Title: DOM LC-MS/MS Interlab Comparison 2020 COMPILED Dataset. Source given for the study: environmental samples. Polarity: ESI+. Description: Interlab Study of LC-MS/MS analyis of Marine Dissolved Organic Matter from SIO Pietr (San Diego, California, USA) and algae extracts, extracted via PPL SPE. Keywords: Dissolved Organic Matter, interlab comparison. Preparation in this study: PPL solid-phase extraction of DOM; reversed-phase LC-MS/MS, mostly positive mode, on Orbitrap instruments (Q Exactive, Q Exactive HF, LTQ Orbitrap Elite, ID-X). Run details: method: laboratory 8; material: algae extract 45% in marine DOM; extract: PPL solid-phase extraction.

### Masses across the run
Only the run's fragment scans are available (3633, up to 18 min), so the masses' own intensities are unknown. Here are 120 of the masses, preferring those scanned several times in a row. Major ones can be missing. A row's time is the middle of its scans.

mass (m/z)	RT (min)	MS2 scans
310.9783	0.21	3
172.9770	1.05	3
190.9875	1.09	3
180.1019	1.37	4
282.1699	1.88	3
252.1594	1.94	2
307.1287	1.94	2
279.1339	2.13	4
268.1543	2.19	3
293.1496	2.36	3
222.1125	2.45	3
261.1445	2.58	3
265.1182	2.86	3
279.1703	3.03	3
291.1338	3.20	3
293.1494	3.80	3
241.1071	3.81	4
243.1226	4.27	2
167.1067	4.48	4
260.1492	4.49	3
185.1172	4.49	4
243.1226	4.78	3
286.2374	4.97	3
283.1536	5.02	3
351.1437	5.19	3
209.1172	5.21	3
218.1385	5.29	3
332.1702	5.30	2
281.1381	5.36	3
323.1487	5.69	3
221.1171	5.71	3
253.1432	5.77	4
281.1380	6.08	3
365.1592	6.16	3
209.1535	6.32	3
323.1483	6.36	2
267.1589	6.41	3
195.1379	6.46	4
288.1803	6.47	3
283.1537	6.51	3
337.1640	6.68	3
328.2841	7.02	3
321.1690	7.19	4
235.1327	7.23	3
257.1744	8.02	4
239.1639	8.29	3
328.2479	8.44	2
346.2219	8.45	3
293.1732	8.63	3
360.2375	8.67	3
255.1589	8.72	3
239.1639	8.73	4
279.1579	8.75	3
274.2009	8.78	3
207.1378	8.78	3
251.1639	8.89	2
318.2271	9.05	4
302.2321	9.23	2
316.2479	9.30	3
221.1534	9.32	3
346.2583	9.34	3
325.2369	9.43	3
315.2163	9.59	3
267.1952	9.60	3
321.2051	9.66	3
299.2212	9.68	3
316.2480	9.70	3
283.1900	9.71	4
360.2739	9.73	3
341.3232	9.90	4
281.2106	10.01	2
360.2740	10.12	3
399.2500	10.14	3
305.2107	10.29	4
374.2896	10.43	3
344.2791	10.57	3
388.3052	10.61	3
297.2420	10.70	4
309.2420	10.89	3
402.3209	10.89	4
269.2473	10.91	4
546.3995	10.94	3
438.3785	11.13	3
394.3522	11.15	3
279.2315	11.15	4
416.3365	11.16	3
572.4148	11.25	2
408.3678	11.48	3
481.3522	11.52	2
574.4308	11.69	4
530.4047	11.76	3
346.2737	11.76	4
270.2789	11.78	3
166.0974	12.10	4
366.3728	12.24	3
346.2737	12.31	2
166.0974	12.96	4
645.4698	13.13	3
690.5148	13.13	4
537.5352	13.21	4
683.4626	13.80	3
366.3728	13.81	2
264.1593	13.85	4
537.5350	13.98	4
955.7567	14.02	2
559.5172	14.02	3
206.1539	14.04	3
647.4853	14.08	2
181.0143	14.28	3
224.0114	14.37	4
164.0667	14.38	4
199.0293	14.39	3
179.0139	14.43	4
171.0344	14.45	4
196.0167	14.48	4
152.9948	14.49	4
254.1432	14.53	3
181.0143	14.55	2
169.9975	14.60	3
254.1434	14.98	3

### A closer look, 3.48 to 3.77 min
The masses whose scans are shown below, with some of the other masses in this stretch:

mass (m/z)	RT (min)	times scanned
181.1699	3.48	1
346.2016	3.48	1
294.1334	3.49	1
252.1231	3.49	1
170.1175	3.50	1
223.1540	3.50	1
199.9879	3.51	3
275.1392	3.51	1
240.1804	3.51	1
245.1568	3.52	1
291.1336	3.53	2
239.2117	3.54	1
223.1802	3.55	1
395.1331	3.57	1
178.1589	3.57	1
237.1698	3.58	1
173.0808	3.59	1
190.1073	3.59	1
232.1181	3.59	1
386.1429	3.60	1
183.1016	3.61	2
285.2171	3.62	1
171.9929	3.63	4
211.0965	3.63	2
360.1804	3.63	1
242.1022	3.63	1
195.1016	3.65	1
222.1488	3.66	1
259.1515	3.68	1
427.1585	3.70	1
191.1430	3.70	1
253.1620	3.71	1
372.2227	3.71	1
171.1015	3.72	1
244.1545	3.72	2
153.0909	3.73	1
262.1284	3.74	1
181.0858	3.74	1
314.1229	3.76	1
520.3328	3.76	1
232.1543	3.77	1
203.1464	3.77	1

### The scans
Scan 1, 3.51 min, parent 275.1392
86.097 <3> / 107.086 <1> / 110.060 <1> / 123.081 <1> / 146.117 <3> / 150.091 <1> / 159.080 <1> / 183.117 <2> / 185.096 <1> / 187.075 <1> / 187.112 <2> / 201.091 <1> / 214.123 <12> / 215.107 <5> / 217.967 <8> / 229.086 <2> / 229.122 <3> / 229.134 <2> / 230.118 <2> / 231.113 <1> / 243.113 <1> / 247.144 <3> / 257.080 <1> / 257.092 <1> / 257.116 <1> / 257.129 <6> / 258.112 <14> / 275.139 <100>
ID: Ion formula C15H19N2O3+; adduct and structure open. Estimated probability 0.97.
Peak assignments: 86.097: C5H12N+ (loss of C10H7NO3); 107.086: C8H11+ (loss of C7H8N2O3); 110.060: C6H8NO+ (loss of C9H11NO2); 123.081: C8H11O+ (loss of C7H8N2O2); 150.091: C9H12NO+ (loss of C6H7NO2); 159.080: C11H11O+ (loss of C4H8N2O2); 183.117: C14H15+ (loss of CH4N2O3); 185.096: C13H13O+ (loss of C2H6N2O2); 187.075: C12H11O2+ (loss of C3H8N2O); 187.112: C13H15O+ (loss of C2H4N2O2); 201.091: C13H13O2+ (loss of C2H6N2O); 214.123: C14H16NO+ (loss of CH3NO2); 215.107: C14H15O2+ (loss of CH4N2O); 229.086: C14H13O3+ (loss of CH6N2); 229.134: C14H17N2O+ (loss of CH2O2); 230.118: C14H16NO2+ (loss of CH3NO); 231.113: C13H15N2O2+ (loss of C2H4O); 243.113: C14H15N2O2+ (loss of CH4O); 247.144: C14H19N2O2+ (loss of CO); 257.129: C15H17N2O2+ (loss of H2O); 258.112: C15H16NO3+ (loss of NH3); 275.139: C15H19N2O3+ precursor

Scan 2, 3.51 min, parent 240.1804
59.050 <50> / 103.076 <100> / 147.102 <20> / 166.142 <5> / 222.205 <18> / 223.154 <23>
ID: Best structure, with high confidence: Tetraglyme, COCCOCCOCCOCCOC (C10H22O5, [M+NH4]+). Estimated probability 0.97. Class: Organooxygen compounds.
Candidates for C10H22O5 [M+NH4]+, with the chance of each: Tetraglyme, COCCOCCOCCOCCOC 0.97; other 0.03
Peak assignments: 59.050: C3H7O+; 103.076: C5H11O2+; 147.102: C7H15O3+; 223.154: C10H23O5+ (loss of NH3)

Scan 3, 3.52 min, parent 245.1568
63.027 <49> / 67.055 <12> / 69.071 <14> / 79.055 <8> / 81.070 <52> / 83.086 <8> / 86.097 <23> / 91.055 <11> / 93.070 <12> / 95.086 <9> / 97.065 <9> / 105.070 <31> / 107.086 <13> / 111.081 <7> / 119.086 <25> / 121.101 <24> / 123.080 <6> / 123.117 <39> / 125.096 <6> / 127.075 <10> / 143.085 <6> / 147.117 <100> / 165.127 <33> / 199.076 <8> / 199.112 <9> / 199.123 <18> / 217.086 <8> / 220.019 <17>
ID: Small ions: 127.075 C7H11O2+, 125.096 C8H13O+, 123.117 C9H15+, 111.081 C7H11O+, 97.065 C6H9O+, 95.086 C7H11+, 83.086 C6H11+, 81.070 C6H9+, 69.071 C5H9+, 67.055 C5H7+.

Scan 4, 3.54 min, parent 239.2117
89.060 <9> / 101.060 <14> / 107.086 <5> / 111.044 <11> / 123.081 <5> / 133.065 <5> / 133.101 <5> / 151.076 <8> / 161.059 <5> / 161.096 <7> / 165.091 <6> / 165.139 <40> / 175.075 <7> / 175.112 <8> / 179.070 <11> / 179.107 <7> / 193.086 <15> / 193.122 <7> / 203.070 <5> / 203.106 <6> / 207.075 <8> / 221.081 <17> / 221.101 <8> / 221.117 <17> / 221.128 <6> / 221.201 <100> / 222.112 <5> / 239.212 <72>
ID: C14H27N2O+; most likely C14H26N2O as [M+H]+. No structure assigned. This scan alone may not settle the call. Estimated probability 0.80.
Peak assignments: 107.086: C8H11+ (loss of C6H16N2O); 123.081: C8H11O+ (loss of C6H16N2); 165.139: C10H17N2+ (loss of C4H10O); 221.201: C14H25N2+ (loss of H2O); 239.212: C14H27N2O+ precursor

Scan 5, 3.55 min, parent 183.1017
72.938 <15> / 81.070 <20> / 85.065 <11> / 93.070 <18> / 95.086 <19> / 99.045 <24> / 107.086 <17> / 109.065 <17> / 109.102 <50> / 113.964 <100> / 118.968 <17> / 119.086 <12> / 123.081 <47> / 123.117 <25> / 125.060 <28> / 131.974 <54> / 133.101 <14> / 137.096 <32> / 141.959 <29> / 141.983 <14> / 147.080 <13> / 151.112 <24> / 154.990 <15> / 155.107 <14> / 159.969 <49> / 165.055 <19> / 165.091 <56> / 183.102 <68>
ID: C10H15O3+; most likely C10H14O3 as [M+H]+. No structure assigned. Estimated probability 0.77.
Peak assignments: 81.070: C6H9+ (loss of C4H6O3); 85.065: C5H9O+ (loss of C5H6O2); 93.070: C7H9+ (loss of C3H6O3); 95.086: C7H11+ (loss of C3H4O3); 99.045: C5H7O2+ (loss of C5H8O); 107.086: C8H11+ (loss of C2H4O3); 109.065: C7H9O+ (loss of C3H6O2); 109.102: C8H13+ (loss of C2H2O3); 119.086: C9H11+ (loss of CH2O2 + H2O); 123.081: C8H11O+ (loss of C2H4O2); 125.060: C7H9O2+ (loss of C3H6O); 137.096: C9H13O+ (loss of CH2O2); 147.080: C10H11O+ (loss of 2 H2O); 155.107: C9H15O2+ (loss of CO); 165.091: C10H13O2+ (loss of H2O); 183.102: C10H15O3+ precursor

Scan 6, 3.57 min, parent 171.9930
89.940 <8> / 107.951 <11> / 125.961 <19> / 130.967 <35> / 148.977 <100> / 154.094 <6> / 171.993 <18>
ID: Reads as inorganic or metal-containing ion. Estimated probability 0.80.

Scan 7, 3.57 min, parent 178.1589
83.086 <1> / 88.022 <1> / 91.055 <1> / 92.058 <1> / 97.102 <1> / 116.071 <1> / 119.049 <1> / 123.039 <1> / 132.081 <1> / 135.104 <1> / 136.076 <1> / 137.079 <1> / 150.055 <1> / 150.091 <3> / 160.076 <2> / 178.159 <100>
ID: Tentative composition C12H20N+.

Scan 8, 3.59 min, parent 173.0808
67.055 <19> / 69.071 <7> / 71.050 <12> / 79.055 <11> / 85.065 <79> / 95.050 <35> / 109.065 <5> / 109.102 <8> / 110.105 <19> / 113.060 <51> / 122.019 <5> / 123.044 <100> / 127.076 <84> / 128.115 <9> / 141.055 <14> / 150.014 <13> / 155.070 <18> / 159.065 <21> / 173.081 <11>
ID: Ion formula C8H13O4+; adduct and structure open. Estimated probability 1.00.
Peak assignments: 67.055: C5H7+ (loss of C3H6O4); 69.071: C5H9+ (loss of C3H4O4); 71.050: C4H7O+ (loss of C4H6O3); 79.055: C6H7+ (loss of C2H6O4); 85.065: C5H9O+ (loss of C3H4O3); 95.050: C6H7O+ (loss of C2H6O3); 109.065: C7H9O+ (loss of CH2O2 + H2O); 113.060: C6H9O2+ (loss of C2H4O2); 123.044: C7H7O2+; 127.076: C7H11O2+ (loss of CH2O2); 141.055: C7H9O3+ (loss of CH4O); 155.070: C8H11O3+ (loss of H2O); 159.065: C7H11O4+ (loss of CH2); 173.081: C8H13O4+ precursor

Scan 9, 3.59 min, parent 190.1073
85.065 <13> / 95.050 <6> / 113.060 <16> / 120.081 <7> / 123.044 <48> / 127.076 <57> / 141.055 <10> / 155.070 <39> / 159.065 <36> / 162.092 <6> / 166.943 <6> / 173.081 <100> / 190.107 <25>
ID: C8H16NO4+; most likely C8H12O4 as [M+NH4]+. No structure assigned. Estimated probability 0.96.
Candidates for C8H12O4 [M+NH4]+, with the chance of each: methyl 5,5-dimethyl-2-oxooxolane-3-carboxylate, COC(=O)C1CC(C)(C)OC1=O 0.09; methyl (2R,3R)-2,3-dimethyl-5-oxooxolane-2-carboxylate, COC(=O)C1(C)OC(=O)CC1C 0.03; other 0.88
Peak assignments: 85.065: C5H9O+ (loss of C3H7NO3); 95.050: C6H7O+; 113.060: C6H9O2+ (loss of C2H7NO2); 123.044: C7H7O2+; 127.076: C7H11O2+ (loss of CH5NO2); 141.055: C7H9O3+; 155.070: C8H11O3+ (loss of H2O + NH3); 159.065: C7H11O4+ (loss of CH5N); 173.081: C8H13O4+ (loss of NH3); 190.107: C8H16NO4+ precursor

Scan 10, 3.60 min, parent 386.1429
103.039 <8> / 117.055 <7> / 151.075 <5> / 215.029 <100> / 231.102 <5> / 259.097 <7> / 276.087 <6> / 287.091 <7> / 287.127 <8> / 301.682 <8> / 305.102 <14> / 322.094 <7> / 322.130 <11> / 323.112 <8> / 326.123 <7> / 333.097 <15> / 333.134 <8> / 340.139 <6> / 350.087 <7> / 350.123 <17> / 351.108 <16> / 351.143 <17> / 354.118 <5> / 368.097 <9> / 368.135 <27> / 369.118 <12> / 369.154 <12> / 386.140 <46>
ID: Tentative composition C17H24NO9+. This scan alone may not settle the call. Estimated probability 0.61.
Peak assignments: 103.039: C4H7O3+; 117.055: C5H9O3+; 151.075: C9H11O2+; 231.102: C14H15O3+ (loss of C3H9NO6); 259.097: C15H15O4+; 276.087: C14H14NO5+; 305.102: C16H17O6+; 322.094: C15H16NO7+; 322.130: C16H20NO6+ (loss of CH2O2 + H2O); 323.112: C16H19O7+ (loss of CH5NO2); 326.123: C15H20NO7+ (loss of C2H4O2); 333.097: C17H17O7+ (loss of 2 H2O + NH3); 340.139: C16H22NO7+ (loss of CH2O2); 350.123: C17H20NO7+ (loss of 2 H2O); 351.108: C17H19O8+ (loss of H2O + NH3); 354.118: C16H20NO8+ (loss of CH4O); 368.135: C17H22NO8+ (loss of H2O); 369.118: C17H21O9+ (loss of NH3)

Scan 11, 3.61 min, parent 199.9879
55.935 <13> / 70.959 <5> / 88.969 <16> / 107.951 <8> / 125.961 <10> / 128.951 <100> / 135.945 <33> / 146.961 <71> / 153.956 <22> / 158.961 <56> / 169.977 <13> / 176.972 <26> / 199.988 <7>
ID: Reads as inorganic or metal-containing ion. Estimated probability 0.80.

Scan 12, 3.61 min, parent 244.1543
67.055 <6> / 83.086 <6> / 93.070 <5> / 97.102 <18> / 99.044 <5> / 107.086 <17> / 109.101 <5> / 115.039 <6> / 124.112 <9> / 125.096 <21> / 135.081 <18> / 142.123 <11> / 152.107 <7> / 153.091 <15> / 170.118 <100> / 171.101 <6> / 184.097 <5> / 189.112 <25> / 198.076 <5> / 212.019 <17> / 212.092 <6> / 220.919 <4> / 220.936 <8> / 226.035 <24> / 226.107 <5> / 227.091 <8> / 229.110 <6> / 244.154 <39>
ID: Ion formula C12H22NO4+; adduct and structure open. Estimated probability 1.00.
Peak assignments: 67.055: C5H7+ (loss of C7H15NO4); 83.086: C6H11+ (loss of C6H11NO4); 93.070: C7H9+ (loss of C5H13NO4); 97.102: C7H13+ (loss of C5H9NO4); 99.044: C5H7O2+ (loss of C7H15NO2); 107.086: C8H11+ (loss of C4H11NO4); 109.101: C8H13+ (loss of C4H9NO4); 115.039: C5H7O3+ (loss of C7H15NO); 124.112: C8H14N+ (loss of C4H8O4); 125.096: C8H13O+ (loss of C4H9NO3); 135.081: C9H11O+; 142.123: C8H16NO+ (loss of C4H6O3); 152.107: C9H14NO+ (loss of C3H8O3); 153.091: C9H13O2+ (loss of C3H9NO2); 170.118: C9H16NO2+ (loss of C3H6O2); 171.101: C9H15O3+ (loss of C3H7NO); 184.097: C9H14NO3+ (loss of C3H8O); 189.112: C9H17O4+ (loss of C3H5N); 244.154: C12H22NO4+ precursor

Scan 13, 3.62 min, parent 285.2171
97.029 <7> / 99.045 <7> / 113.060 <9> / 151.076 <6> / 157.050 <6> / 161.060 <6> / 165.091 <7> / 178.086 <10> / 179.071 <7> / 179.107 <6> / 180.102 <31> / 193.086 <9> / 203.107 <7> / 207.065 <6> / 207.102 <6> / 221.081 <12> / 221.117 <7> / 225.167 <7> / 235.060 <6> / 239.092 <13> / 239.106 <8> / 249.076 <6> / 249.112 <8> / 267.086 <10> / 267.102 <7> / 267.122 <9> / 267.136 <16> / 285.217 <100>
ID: Small ions: 113.060 C6H9O2+, 99.045 C5H7O2+, 97.029 C5H5O2+.

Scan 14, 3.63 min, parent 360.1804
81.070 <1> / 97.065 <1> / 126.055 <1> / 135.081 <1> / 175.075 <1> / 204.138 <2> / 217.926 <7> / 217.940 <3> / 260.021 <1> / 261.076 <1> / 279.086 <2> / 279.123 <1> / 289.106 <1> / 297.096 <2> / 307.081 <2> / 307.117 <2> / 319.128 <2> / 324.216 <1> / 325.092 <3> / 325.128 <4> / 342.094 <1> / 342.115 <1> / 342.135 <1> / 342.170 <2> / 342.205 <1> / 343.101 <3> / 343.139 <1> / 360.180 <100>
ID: Mass differences fit H2O to 342.170. Small ions: 135.081 C9H11O+, 97.065 C6H9O+, 81.070 C6H9+.

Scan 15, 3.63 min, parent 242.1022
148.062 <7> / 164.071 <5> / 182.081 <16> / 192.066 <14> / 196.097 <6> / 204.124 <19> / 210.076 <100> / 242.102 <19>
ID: C11H16NO5+; most likely C11H15NO5 as [M+H]+. No structure assigned. Estimated probability 0.87.
Peak assignments: 164.071: C9H10NO2+ (loss of C2H6O3); 182.081: C9H12NO3+ (loss of C2H4O2); 192.066: C10H10NO3+; 196.097: C10H14NO3+ (loss of CH2O2); 210.076: C10H12NO4+ (loss of CH4O); 242.102: C11H16NO5+ precursor

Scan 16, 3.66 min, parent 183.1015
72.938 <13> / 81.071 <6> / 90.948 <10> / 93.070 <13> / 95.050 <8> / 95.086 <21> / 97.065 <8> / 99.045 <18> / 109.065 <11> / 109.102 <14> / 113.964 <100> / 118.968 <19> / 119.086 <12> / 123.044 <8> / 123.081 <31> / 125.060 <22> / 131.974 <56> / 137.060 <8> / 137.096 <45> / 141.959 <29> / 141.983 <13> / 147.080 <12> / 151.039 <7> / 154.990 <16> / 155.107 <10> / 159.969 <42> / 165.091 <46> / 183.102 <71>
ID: C10H15O3+; most likely C10H14O3 as [M+H]+. No structure assigned.

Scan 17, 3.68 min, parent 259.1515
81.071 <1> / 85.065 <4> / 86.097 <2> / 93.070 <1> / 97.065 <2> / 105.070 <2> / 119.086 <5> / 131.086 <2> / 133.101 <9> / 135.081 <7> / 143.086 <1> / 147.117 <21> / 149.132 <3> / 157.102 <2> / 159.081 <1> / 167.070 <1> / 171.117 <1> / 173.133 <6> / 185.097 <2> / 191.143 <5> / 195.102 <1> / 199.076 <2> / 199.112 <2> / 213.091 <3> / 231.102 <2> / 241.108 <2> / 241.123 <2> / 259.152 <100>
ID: Ion formula C11H24NaO5+; adduct and structure open. This ion alone may not settle the call.

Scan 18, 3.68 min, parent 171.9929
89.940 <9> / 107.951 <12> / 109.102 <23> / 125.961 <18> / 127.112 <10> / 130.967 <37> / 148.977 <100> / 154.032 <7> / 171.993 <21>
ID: Reads as inorganic or metal-containing ion. Estimated probability 0.80.

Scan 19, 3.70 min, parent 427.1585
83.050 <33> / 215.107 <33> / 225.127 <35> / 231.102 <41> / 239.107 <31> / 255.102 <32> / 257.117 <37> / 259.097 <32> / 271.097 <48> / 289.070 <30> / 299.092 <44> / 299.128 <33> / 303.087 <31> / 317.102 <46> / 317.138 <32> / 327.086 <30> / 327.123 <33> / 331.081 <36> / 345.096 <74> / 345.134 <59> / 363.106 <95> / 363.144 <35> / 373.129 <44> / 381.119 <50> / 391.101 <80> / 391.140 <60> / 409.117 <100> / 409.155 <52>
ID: C20H27O10+; most likely C20H26O10 as [M+H]+. No structure assigned. Estimated probability 0.92.
Peak assignments: 83.050: C5H7O+; 215.107: C14H15O2+; 225.127: C16H17O+; 231.102: C14H15O3+ (loss of C6H12O7); 257.117: C16H17O3+ (loss of C4H10O7); 259.097: C15H15O4+ (loss of C5H12O6); 299.092: C17H15O5+; 299.128: C18H19O4+; 317.102: C17H17O6+; 317.138: C18H21O5+ (loss of C2H6O5); 327.086: C18H15O6+; 327.123: C19H19O5+; 331.081: C17H15O7+; 345.096: C18H17O7+; 345.134: C19H21O6+; 363.144: C19H23O7+ (loss of CH2O2 + H2O); 373.129: C20H21O7+ (loss of 3 H2O); 381.119: C18H21O9+ (loss of C2H6O); 391.140: C20H23O8+ (loss of 2 H2O)

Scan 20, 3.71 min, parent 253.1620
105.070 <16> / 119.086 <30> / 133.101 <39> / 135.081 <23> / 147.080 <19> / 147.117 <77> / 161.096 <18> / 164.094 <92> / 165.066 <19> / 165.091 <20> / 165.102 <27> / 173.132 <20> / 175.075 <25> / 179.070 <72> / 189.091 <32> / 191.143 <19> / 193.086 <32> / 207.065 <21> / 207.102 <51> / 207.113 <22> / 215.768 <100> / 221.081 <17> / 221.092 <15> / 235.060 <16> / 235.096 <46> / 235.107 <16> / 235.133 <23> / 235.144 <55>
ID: Small ions: 147.117 C11H15+, 135.081 C9H11O+, 133.101 C10H13+, 119.086 C9H11+, 105.070 C8H9+.

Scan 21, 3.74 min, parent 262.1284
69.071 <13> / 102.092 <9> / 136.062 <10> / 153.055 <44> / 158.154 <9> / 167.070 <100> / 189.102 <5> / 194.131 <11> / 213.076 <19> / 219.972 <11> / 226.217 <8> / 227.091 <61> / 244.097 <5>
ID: C11H20NO6+; most likely C11H16O6 as [M+NH4]+. No structure assigned. Estimated probability 0.76.
Peak assignments: 69.071: C5H9+ (loss of C6H11NO6); 153.055: C8H9O3+; 167.070: C9H11O3+; 213.076: C10H13O5+; 227.091: C11H15O5+ (loss of H2O + NH3)

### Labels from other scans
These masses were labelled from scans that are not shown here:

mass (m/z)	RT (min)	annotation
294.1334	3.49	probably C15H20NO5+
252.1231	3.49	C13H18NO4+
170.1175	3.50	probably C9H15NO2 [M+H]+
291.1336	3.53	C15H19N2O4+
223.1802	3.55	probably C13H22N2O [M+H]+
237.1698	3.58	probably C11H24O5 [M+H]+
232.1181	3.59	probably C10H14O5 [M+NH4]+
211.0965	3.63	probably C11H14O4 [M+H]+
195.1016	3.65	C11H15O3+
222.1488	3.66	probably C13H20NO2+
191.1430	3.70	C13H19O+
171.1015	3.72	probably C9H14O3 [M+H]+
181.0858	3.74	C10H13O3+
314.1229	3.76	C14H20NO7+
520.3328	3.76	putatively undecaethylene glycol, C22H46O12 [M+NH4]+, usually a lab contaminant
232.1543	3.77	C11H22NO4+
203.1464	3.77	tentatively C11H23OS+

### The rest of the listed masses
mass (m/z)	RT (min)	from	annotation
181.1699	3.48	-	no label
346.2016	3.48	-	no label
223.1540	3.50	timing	probably [M+H]+ of the molecule that gives 240.1804 (Tetraglyme), usually a lab contaminant
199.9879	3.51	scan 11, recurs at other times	probably an inorganic or metal-containing ion (perhaps background, or a peak's tail)
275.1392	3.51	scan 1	C15H19N2O3+
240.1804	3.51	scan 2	Tetraglyme, C10H22O5 [M+NH4]+, usually a lab contaminant
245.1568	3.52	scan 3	no label
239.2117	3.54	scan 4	probably C14H26N2O [M+H]+
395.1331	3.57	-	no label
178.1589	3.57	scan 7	tentatively C12H20N+
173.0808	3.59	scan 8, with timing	probably [M+H]+ of the molecule that gives 190.1073 (C8H12O4)
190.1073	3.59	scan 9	probably C8H12O4 [M+NH4]+
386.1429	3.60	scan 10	tentatively C17H24NO9+
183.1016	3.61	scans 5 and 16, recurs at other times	probably C10H14O3 [M+H]+ (perhaps background, or a peak's tail)
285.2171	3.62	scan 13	no label
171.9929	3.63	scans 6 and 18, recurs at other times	probably an inorganic or metal-containing ion (perhaps background, or a peak's tail)
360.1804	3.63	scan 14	no label
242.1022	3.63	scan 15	probably C11H15NO5 [M+H]+
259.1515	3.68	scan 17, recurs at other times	probably C11H24NaO5+ (perhaps background, or a peak's tail)
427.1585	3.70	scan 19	probably C20H26O10 [M+H]+
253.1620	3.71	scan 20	no label
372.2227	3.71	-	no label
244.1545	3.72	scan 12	C12H22NO4+
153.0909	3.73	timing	probably [M+H-H2O]+ of the molecule that gives 171.1015 (C9H14O3)
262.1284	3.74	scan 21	probably C11H16O6 [M+NH4]+

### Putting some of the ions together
- At 3.51 min, 2 masses probably come from one molecule, Tetraglyme (C10H22O5), usually a lab contaminant: 240.1804 [M+NH4]+ and 223.1540 [M+H]+.
- At 3.59 min, 2 masses probably come from one molecule, C8H12O4: 190.1073 [M+NH4]+ and 173.0808 [M+H]+.
- At 3.72 min, 2 masses probably come from one molecule, C9H14O3: 171.1015 [M+H]+ and 153.0909 [M+H-H2O]+.